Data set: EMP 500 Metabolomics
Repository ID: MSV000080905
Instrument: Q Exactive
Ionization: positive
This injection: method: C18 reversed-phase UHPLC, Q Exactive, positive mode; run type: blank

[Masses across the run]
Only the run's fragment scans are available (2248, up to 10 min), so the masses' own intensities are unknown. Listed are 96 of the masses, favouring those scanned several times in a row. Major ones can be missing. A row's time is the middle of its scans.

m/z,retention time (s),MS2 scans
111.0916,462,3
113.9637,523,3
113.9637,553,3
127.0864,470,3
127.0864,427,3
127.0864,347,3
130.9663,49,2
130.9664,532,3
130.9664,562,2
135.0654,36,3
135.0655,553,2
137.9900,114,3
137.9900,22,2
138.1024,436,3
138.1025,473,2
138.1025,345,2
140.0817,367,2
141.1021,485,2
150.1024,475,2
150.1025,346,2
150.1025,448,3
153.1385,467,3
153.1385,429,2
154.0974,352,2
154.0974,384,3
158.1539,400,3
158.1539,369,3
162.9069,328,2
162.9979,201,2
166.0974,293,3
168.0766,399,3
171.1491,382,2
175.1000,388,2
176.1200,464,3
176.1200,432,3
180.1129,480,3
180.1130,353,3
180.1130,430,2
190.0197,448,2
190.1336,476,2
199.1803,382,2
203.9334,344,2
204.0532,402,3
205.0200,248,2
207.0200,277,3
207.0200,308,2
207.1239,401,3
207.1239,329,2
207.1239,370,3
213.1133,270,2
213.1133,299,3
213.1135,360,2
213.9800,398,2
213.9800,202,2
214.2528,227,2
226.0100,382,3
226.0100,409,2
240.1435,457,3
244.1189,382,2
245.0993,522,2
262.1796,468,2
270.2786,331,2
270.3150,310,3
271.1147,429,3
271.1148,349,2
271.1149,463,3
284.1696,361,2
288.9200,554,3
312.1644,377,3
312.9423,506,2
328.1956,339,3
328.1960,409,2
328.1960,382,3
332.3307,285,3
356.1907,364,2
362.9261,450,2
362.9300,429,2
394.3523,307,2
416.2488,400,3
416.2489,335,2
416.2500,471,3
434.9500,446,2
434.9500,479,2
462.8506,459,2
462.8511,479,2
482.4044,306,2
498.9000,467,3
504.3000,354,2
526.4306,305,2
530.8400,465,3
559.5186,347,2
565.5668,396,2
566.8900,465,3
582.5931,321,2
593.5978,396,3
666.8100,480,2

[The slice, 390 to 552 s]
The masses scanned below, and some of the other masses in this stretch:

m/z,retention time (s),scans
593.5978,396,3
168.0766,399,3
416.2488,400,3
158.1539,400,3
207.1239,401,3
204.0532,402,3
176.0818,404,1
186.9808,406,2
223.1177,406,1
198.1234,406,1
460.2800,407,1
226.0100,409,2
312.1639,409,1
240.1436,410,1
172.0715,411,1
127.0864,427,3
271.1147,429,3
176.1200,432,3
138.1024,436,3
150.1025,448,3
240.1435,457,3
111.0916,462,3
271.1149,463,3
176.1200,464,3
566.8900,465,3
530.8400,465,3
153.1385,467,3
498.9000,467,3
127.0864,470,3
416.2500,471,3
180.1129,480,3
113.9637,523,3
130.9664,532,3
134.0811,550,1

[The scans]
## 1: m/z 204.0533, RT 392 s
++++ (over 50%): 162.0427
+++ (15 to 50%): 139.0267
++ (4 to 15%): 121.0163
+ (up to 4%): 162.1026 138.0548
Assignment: Likely formula C8H11N3O ([M+K]+, ion C8H11KN3O+). This ion alone may not settle the call.
Annotated peaks:
- 121.0163 = C4H6KN2+
- 139.0267 = C4H8KN2O+
- 162.0427 = C6H9KN3+

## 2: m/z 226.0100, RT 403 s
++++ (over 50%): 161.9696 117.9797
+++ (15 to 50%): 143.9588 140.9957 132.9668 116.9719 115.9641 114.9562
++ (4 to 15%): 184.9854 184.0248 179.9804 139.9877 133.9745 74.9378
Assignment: Likely inorganic or metal-containing ion.

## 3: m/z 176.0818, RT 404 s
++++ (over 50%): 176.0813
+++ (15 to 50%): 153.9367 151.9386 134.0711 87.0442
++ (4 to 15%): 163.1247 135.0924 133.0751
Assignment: Ion formula probably C9H10N3O+. This ion alone may not settle the call.

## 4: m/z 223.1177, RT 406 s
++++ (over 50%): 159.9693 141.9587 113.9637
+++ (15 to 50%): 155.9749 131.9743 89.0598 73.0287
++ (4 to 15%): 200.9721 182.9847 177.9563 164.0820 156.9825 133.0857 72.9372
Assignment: Ion formula probably C9H19O6+. Some main peaks are unassigned, so the spectrum may be mixed.

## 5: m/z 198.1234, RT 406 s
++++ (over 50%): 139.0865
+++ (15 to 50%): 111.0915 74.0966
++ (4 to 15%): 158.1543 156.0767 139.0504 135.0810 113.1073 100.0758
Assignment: Ion formula probably C9H16N3O2+.
Annotated peaks:
- 74.0966 = C4H12N+
- 100.0758 = C5H10NO+
- 111.0915 = C6H11N2+
- 113.1073 = C6H13N2+
- 139.0504 = C6H7N2O2+
- 139.0865 = C7H11N2O+
- 156.0767 = C6H10N3O2+

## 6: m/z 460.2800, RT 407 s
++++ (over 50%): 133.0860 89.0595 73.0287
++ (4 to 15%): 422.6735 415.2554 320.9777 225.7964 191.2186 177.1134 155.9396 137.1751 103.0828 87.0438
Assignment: Tentative formulas, best first: C25H38N3O5+, score 0.19. Low-mass fragments fit 133.0860 C6H13O3+, 89.0595 C4H9O2+, 87.0438 C4H7O2+, 73.0287 C3H5O2+. Possible markers: 133.0860 (polyethylene glycol unit), 89.0595 (polyethylene glycol unit).

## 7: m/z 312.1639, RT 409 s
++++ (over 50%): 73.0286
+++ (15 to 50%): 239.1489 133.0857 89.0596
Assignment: Likely formula C12H22O8 ([M+NH4]+, ion C12H26NO8+). Likely class: Carboxylic acids and derivatives.
Annotated peaks:
- 73.0286 = C3H5O2+
- 89.0596 = C4H9O2+
- 133.0857 = C6H13O3+
- 239.1489 = C10H23O6+
Possible structures for C12H22O8 [M+NH4]+ (probability):
- O=COCCOCCOCCOCCOCCOC=O (in silico) (0.18)
- other (0.82)

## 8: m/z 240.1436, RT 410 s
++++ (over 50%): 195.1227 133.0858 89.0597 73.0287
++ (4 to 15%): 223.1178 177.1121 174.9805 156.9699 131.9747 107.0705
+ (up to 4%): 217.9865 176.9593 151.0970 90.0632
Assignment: The ion is C9H22NO6+. Likely class: Carboxylic acids and derivatives.
Annotated peaks:
- 73.0287 = C3H5O2+
- 89.0597 = C4H9O2+
- 107.0705 = C4H11O3+
- 133.0858 = C6H13O3+
- 177.1121 = C8H17O4+
- 195.1227 = C8H19O5+
- 223.1178 = C9H19O6+

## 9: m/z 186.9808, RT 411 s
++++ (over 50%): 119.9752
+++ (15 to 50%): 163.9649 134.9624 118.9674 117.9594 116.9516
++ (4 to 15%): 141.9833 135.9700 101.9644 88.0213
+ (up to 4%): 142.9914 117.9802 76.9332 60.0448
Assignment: Likely inorganic or metal-containing ion.

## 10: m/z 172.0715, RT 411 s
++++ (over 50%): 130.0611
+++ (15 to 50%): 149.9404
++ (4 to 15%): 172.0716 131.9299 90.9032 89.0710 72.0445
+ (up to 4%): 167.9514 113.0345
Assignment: Likely formula C6H9N3O3 ([M+H]+, ion C6H10N3O3+).
Annotated peaks:
- 72.0445 = C3H6NO+
- 89.0710 = C3H9N2O+
- 130.0611 = C4H8N3O2+
- 172.0716 = precursor

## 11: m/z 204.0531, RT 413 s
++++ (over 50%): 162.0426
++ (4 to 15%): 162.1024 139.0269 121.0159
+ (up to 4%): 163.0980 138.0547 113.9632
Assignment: Likely formula C8H11N3O ([M+K]+, ion C8H11KN3O+). Likely class: Organonitrogen compounds. This ion alone may not settle the call.
Annotated peaks:
- 121.0159 = C4H6KN2+
- 139.0269 = C4H8KN2O+
- 162.0426 = C6H9KN3+

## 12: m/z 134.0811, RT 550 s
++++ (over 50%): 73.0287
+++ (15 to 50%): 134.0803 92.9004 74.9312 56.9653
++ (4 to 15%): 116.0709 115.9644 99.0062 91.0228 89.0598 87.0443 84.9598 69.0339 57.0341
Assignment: The ion is C5H12NO3+.
Annotated peaks:
- 57.0341 = C3H5O+
- 69.0339 = C4H5O+
- 73.0287 = C3H5O2+
- 87.0443 = C4H7O2+
- 89.0598 = C4H9O2+
- 116.0709 = C5H10NO2+
- 134.0803 = precursor

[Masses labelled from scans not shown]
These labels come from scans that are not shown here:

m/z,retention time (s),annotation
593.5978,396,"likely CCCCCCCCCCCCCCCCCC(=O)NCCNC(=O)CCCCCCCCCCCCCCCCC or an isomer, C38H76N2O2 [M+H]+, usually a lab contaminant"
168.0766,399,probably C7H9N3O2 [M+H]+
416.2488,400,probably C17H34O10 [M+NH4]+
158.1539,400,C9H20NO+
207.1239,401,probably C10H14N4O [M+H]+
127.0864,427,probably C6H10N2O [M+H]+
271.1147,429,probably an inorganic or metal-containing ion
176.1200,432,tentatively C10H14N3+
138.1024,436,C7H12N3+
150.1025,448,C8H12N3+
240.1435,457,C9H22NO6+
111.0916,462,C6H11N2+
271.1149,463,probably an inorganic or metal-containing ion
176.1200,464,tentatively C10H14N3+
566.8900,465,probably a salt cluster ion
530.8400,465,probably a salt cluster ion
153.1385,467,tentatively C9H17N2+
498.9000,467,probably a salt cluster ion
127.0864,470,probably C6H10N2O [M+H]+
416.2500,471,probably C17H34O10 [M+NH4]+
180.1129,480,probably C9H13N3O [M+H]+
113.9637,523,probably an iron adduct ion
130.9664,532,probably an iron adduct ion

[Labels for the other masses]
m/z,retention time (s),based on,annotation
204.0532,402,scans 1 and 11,probably C8H11N3O [M+K]+
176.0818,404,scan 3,tentatively C9H10N3O+
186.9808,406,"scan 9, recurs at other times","probably an inorganic or metal-containing ion (perhaps background, or a peak's tail)"
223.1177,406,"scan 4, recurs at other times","tentatively C9H19O6+ (the spectrum may be mixed) (perhaps background, or a peak's tail)"
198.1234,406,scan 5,tentatively C9H16N3O2+
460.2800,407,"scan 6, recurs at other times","unlabelled (perhaps background, or a peak's tail)"
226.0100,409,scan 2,probably an inorganic or metal-containing ion
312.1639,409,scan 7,probably C12H22O8 [M+NH4]+
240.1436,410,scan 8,C9H22NO6+
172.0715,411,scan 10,probably C6H9N3O3 [M+H]+
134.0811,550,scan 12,C5H12NO3+